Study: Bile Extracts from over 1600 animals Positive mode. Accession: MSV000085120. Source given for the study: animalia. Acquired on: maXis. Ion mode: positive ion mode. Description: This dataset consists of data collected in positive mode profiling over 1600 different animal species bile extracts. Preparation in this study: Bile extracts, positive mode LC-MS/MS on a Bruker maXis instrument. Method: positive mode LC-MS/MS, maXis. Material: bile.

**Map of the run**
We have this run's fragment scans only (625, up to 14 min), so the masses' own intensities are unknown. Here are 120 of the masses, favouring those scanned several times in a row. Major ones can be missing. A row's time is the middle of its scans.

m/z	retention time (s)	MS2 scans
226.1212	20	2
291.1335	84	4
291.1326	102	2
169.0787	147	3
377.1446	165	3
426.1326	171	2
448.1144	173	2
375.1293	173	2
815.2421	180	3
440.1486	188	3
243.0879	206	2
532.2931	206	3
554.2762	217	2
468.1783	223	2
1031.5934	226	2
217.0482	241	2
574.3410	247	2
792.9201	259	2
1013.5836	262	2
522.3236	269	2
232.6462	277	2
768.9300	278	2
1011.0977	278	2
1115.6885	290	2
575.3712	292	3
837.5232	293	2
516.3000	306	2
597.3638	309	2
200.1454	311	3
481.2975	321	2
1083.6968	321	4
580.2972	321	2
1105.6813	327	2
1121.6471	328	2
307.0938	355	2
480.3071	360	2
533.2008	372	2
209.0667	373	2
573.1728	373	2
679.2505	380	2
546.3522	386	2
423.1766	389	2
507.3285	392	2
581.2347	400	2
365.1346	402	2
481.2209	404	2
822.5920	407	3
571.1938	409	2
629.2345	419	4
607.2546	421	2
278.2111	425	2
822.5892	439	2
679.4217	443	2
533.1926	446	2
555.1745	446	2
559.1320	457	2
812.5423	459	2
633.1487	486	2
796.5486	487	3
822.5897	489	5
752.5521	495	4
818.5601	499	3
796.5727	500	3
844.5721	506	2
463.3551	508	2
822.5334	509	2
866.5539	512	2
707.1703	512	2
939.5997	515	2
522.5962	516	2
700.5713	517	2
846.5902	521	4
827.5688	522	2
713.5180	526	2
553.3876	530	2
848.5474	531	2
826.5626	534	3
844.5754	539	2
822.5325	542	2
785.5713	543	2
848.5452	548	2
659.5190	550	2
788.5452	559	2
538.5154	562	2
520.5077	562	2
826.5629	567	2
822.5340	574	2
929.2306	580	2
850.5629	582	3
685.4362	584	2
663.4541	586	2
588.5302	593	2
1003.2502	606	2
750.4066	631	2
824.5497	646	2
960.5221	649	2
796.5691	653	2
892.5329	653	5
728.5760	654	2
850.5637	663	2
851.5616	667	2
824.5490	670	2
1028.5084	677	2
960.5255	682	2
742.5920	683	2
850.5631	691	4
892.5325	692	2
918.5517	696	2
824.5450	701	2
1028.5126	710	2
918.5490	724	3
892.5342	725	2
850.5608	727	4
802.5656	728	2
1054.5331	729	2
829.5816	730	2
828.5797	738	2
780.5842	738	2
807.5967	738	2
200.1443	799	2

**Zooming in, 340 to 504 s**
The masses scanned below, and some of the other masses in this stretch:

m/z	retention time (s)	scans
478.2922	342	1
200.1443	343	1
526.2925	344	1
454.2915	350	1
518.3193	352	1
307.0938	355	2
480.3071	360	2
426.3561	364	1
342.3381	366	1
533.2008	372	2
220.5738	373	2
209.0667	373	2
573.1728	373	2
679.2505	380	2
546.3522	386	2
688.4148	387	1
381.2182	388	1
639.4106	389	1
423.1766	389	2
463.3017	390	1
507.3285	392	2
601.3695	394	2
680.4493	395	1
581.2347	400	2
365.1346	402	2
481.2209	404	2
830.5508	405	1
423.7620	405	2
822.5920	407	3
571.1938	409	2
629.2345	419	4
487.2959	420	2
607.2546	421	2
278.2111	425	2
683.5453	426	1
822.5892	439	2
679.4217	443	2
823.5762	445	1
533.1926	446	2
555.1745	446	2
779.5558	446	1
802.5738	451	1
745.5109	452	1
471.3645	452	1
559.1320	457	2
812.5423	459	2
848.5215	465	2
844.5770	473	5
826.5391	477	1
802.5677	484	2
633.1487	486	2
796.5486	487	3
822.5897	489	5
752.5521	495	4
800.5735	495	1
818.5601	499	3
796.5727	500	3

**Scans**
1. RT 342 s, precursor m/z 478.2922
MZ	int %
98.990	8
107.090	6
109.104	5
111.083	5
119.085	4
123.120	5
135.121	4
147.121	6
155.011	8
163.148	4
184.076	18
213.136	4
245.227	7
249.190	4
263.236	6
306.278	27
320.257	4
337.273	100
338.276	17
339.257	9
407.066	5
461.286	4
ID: Ion formula C23H45NO7P+; adduct and structure open. Class: Glycerophospholipids.
Peak formulas, by exact mass:
  339.257 C20H35O4+ loss of C3H10NO3P
  337.273 C21H37O3+ loss of C2H8NO4P
  320.257 C20H34NO2+
  306.278 C20H36NO+ loss of C3H9O6P
  263.236 C18H31O+
  245.227 C18H29+
  184.076 C12H10NO+
  155.011 C3H8O5P+
  119.085 C9H11+

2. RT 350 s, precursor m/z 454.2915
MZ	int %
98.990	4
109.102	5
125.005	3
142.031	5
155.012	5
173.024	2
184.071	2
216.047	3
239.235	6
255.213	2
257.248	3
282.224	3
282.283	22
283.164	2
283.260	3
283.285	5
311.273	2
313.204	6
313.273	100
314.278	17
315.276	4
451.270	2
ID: LPE 16:0, C21H44NO7P, [M+H]+; lysophosphatidylethanolamine by its class-specific fragments. The spectrum gives chain length, not branching or attachment site.
Peak formulas, by exact mass:
  313.273 C19H37O3+ loss of C2H8NO4P
  239.235 C16H31O+
  109.102 C8H13+

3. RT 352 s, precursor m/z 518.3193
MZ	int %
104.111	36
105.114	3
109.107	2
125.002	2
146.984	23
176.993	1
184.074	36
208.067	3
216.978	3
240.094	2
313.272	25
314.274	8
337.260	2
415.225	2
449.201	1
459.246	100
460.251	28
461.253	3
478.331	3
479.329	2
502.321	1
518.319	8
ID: Lipid LPC 16:0 (C24H50NO7P, [M+Na]+); chains and positions are not fixed.
Peak formulas, by exact mass:
  518.319 precursor
  459.246 C21H41NaO7P+ loss of C3H9N
  313.272 C19H37O3+
  146.984 C4H4O4P+

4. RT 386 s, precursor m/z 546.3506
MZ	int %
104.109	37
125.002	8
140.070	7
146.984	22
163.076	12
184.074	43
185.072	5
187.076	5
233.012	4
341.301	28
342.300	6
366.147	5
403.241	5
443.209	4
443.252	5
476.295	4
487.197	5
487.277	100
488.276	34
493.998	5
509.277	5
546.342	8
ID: [M+Na]+ of C26H54NO7P. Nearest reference: LPC 18:0; the fit is partial. Class: lysophosphatidylcholine.
Peak formulas, by exact mass:
  487.277 C23H45NaO7P+ loss of C3H9N
  443.252 C21H41NaO6P+ loss of C5H13NO
  146.984 C4H4O4P+
  104.109 C5H14NO+

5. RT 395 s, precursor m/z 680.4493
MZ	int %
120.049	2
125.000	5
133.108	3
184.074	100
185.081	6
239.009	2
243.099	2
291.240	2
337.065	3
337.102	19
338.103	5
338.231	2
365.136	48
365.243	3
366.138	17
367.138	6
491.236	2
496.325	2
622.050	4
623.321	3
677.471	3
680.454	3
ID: C34H67NO10P+; most likely C34H66NO10P as [M+H]+. No structure assigned. Class: Glycerophospholipids.
Peak formulas, by exact mass:
  680.454 precursor
  185.081 C9H13O4+
  125.000 C2H6O4P+

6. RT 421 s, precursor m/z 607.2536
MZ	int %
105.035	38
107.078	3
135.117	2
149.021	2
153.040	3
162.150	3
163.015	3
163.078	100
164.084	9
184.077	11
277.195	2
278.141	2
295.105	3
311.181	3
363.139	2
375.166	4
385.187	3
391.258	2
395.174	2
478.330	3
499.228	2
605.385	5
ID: Tentative composition C34H39O10+. This ion alone may not settle the call. Much of the strong signal is not assigned to this ion.

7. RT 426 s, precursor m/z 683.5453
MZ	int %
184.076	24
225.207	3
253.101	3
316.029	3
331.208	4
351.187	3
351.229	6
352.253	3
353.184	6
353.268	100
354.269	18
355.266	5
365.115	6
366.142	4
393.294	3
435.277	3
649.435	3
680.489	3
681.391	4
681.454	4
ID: Ion formula C38H76NaO8+; adduct and structure open.
Peak formulas, by exact mass:
  355.266 C24H35O2+

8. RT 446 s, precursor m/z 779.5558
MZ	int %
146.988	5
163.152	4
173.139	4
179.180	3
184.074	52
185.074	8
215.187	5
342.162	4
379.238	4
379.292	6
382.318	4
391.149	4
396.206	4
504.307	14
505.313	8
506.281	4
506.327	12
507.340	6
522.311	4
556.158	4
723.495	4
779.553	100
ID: Tentative composition C40H80N2O10P+.
Peak formulas, by exact mass:
  779.553 precursor
  723.495 C36H72N2O10P+ loss of C4H8
  504.307 C25H47NO7P+
  179.180 C13H23+

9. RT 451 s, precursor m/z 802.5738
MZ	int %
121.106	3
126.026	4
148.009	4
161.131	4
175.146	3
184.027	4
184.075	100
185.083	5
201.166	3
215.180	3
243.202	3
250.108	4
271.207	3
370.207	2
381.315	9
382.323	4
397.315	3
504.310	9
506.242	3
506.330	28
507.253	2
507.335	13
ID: Level 4: C47H81NO7P+.
Peak formulas, by exact mass:
  504.310 C25H47NO7P+
  250.108 C13H16NO4+
  161.131 C12H17+

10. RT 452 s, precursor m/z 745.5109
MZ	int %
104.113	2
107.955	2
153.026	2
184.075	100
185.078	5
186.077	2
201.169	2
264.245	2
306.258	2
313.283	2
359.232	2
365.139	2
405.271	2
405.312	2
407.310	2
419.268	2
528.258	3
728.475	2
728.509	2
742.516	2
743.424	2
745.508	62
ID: Tentatively the lipid PS O-33:4 (C39H70NO9P, [M+NH4]+).

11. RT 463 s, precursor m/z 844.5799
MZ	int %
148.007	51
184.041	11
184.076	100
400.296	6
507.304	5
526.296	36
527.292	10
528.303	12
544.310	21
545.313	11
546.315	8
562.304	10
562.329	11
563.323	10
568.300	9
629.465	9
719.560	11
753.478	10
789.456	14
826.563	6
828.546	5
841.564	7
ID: Ion formula C47H84NNaO8P+; adduct and structure open. Class: Glycerophospholipids. This ion alone may not settle the call.
Peak formulas, by exact mass:
  828.546 C46H80NNaO8P+ loss of CH4
  826.563 C47H82NNaO7P+ loss of H2O
  544.310 C29H48NNaO5P+

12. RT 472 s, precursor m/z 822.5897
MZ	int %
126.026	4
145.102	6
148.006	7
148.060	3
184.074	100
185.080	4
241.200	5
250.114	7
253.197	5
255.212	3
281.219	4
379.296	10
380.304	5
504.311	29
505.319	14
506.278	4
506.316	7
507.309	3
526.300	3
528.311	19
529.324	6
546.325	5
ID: Tentative composition C47H85NO8P+. This scan alone may not settle the call.
Peak formulas, by exact mass:
  546.325 C27H49NO8P+
  529.324 C28H50O7P+
  528.311 C27H47NO7P+
  504.311 C25H47NO7P+
  253.197 C19H25+
  145.102 C11H13+

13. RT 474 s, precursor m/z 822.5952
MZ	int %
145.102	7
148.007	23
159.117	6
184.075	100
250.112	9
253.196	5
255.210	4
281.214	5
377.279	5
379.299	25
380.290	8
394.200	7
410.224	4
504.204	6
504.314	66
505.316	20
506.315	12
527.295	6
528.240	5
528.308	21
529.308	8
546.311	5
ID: Tentative composition C47H85NO8P+. This scan alone may not settle the call.
Peak formulas, by exact mass:
  528.308 C27H47NO7P+
  504.314 C25H47NO7P+
  380.290 C19H43NO4P+
  377.279 C20H42O4P+
  255.210 C19H27+
  253.196 C19H25+
  159.117 C12H15+
  145.102 C11H13+

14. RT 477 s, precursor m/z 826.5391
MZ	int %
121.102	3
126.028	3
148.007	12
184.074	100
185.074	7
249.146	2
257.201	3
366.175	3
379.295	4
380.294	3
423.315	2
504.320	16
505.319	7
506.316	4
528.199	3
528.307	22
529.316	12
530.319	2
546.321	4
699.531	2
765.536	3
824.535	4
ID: Level 3: PC 40:10 | C48H76NO8P | [M+H]+.
Peak formulas, by exact mass:
  528.307 C27H47NO7P+
  504.320 C29H47NO4P+
  379.295 C20H44O4P+

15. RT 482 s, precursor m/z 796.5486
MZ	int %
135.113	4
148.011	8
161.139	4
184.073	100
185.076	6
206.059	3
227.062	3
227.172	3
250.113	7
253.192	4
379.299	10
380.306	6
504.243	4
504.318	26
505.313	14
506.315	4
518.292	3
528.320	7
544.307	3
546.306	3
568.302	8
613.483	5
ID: C44H79NO9P+; most likely C44H78NO9P as [M+H]+. No structure assigned. Class: Glycerophospholipids.
Peak formulas, by exact mass:
  568.302 C29H47NO8P+
  184.073 C5H15NO4P+

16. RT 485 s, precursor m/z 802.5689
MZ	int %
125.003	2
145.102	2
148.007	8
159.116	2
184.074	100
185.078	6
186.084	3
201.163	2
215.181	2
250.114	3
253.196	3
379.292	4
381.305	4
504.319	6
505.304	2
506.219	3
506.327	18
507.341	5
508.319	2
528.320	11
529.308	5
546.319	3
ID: Precursor ion composition C47H81NO7P+; no structure assigned.
Peak formulas, by exact mass:
  529.308 C31H46O5P+
  528.320 C31H47NO4P+
  506.327 C25H49NO7P+
  504.319 C29H47NO4P+

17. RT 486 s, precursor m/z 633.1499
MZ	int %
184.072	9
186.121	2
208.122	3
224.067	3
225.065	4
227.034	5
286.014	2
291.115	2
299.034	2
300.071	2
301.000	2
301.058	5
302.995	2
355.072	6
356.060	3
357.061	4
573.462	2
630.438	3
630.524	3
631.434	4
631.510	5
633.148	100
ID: Likely siloxane background ion. This scan alone may not settle the call.

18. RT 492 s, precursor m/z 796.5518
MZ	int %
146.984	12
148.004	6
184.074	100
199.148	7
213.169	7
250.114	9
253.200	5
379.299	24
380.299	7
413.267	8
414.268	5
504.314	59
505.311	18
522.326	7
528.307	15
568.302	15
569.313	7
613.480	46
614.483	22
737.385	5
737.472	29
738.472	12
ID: Tentative composition C44H79NO9P+.
Peak formulas, by exact mass:
  738.472 C40H69NO9P+ loss of C4H10
  737.472 C41H70O9P+ loss of C3H9N
  568.302 C29H47NO8P+
  528.307 C27H47NO7P+
  380.299 C19H42NO6+
  199.148 C15H19+
  146.984 C4H4O4P+

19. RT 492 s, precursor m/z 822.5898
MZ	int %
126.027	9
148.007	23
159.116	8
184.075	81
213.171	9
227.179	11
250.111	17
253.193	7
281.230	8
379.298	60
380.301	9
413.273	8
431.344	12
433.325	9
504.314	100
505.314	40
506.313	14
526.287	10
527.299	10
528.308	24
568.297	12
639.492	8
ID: Tentative composition C47H85NO8P+.
Peak formulas, by exact mass:
  528.308 C27H47NO7P+
  526.287 C27H45NO7P+
  504.314 C25H47NO7P+
  227.179 C17H23+
  159.116 C12H15+

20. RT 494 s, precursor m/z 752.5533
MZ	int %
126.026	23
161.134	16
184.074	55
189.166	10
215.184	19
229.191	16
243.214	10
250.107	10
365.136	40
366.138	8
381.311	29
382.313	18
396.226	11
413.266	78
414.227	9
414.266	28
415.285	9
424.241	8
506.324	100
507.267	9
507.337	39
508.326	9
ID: Tentative composition C43H79NO7P+. This scan alone may not settle the call.
Peak formulas, by exact mass:
  506.324 C25H49NO7P+
  424.241 C19H39NO7P+
  414.266 C18H41NO7P+
  382.313 C26H40NO+
  250.107 C13H16NO4+
  189.166 C14H21+
  161.134 C12H17+

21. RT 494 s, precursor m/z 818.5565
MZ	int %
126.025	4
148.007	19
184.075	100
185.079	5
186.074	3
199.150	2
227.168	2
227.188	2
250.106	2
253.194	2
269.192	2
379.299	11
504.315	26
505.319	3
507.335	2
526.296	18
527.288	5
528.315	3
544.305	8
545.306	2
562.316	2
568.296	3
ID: Tentative composition C45H82NNaO8P+. Class: Glycerophospholipids. This scan alone may not settle the call.
Peak formulas, by exact mass:
  504.315 C25H47NO7P+

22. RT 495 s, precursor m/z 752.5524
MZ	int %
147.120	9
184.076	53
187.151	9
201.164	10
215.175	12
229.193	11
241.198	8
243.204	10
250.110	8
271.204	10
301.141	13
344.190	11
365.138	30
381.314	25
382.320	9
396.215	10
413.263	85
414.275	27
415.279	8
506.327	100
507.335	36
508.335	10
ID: Tentative composition C43H79NO7P+. This scan alone may not settle the call.
Peak formulas, by exact mass:
  508.335 C25H51NO7P+
  506.327 C25H49NO7P+
  414.275 C22H41NO4P+
  271.204 C19H27O+
  250.110 C13H16NO4+
  241.198 C18H25+
  229.193 C17H25+
  201.164 C15H21+
  184.076 C12H10NO+

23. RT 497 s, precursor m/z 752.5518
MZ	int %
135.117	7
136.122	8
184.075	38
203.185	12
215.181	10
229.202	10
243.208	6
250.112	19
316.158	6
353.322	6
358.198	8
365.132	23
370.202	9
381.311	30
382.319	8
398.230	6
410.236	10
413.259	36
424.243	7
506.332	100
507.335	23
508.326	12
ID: Tentative composition C43H79NO7P+. This scan alone may not settle the call.
Peak formulas, by exact mass:
  424.243 C19H39NO7P+
  410.236 C25H32NO4+
  381.311 C20H46O4P+
  353.322 C26H41+
  215.181 C16H23+
  135.117 C10H15+

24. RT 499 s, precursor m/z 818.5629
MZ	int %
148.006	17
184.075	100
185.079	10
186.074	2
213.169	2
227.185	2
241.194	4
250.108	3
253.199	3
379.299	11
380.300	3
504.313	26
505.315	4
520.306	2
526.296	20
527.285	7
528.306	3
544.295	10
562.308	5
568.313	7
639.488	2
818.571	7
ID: Ion formula C45H82NNaO8P+; adduct and structure open. Class: Glycerophospholipids. This scan alone may not settle the call.
Peak formulas, by exact mass:
  818.571 precursor
  504.313 C25H47NO7P+

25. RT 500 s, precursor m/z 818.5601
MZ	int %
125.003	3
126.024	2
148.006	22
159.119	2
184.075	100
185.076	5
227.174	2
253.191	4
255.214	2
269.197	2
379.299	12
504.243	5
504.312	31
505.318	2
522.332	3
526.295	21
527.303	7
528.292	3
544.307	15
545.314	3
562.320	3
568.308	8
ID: Tentative composition C45H82NNaO8P+. Class: Glycerophospholipids. This scan alone may not settle the call.
Peak formulas, by exact mass:
  504.243 C25H40NNaO6P+

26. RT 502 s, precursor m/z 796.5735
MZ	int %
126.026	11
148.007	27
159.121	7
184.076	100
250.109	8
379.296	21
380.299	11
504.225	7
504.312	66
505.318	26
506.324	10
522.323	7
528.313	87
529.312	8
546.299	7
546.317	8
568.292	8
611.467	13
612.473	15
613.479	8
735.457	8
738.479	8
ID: Tentative composition C45H83NO8P+.
Peak formulas, by exact mass:
  612.473 C35H67NO5P+ loss of C10H16O3
  611.467 C32H68O8P+ loss of C13H15N
  546.317 C27H49NO8P+
  528.313 C27H47NO7P+
  522.323 C25H49NO8P+
  506.324 C25H49NO7P+
  504.312 C25H47NO7P+
  250.109 C13H16NO4+
  184.076 C12H10NO+

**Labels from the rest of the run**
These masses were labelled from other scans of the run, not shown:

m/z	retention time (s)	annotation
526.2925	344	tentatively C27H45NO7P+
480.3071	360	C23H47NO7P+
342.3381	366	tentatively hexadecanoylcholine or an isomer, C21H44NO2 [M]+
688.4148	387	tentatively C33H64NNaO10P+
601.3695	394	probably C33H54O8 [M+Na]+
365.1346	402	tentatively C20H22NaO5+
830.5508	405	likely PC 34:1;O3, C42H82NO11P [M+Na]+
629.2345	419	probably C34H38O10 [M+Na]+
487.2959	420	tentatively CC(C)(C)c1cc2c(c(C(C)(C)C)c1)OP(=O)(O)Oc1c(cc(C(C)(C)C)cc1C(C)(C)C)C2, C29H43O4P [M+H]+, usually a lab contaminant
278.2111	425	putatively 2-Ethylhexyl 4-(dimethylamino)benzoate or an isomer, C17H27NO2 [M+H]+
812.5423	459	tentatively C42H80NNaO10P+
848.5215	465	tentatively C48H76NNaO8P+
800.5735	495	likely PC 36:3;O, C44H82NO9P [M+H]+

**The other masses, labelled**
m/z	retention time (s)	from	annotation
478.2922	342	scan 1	C23H45NO7P+
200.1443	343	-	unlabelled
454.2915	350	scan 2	LPE 16:0, C21H44NO7P [M+H]+
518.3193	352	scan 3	LPC 16:0, C24H50NO7P [M+Na]+
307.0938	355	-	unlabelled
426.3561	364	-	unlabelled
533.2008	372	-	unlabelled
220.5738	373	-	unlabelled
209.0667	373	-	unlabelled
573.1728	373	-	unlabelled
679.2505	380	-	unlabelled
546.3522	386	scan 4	tentatively LPC 18:0 or an isomer, C26H54NO7P [M+Na]+
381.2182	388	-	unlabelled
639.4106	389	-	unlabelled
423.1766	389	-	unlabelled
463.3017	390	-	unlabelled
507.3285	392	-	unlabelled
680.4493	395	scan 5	probably C34H66NO10P [M+H]+
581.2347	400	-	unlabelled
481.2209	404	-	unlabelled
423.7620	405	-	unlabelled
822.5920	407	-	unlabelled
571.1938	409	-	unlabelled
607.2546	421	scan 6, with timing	probably [M+H]+ of the molecule that gives 629.2345 (C34H38O10)
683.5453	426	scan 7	C38H76NaO8+
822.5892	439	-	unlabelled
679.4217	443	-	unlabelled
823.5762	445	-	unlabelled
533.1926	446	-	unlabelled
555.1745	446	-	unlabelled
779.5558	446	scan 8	tentatively C40H80N2O10P+
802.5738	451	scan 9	C47H81NO7P+
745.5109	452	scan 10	tentatively PS O-33:4, C39H70NO9P [M+NH4]+
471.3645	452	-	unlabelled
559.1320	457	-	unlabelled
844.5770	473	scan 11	probably C47H84NNaO8P+
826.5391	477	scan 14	PC 40:10, C48H76NO8P [M+H]+
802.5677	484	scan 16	C47H81NO7P+
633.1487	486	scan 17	probably a siloxane background ion
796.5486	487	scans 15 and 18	probably C44H78NO9P [M+H]+
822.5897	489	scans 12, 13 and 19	tentatively C47H85NO8P+
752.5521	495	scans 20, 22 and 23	tentatively C43H79NO7P+
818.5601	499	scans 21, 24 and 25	tentatively C45H82NNaO8P+
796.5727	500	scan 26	tentatively C45H83NO8P+

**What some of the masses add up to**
- At 419 s, 2 masses probably come from one molecule, C34H38O10: 629.2345 [M+Na]+ and 607.2546 [M+H]+.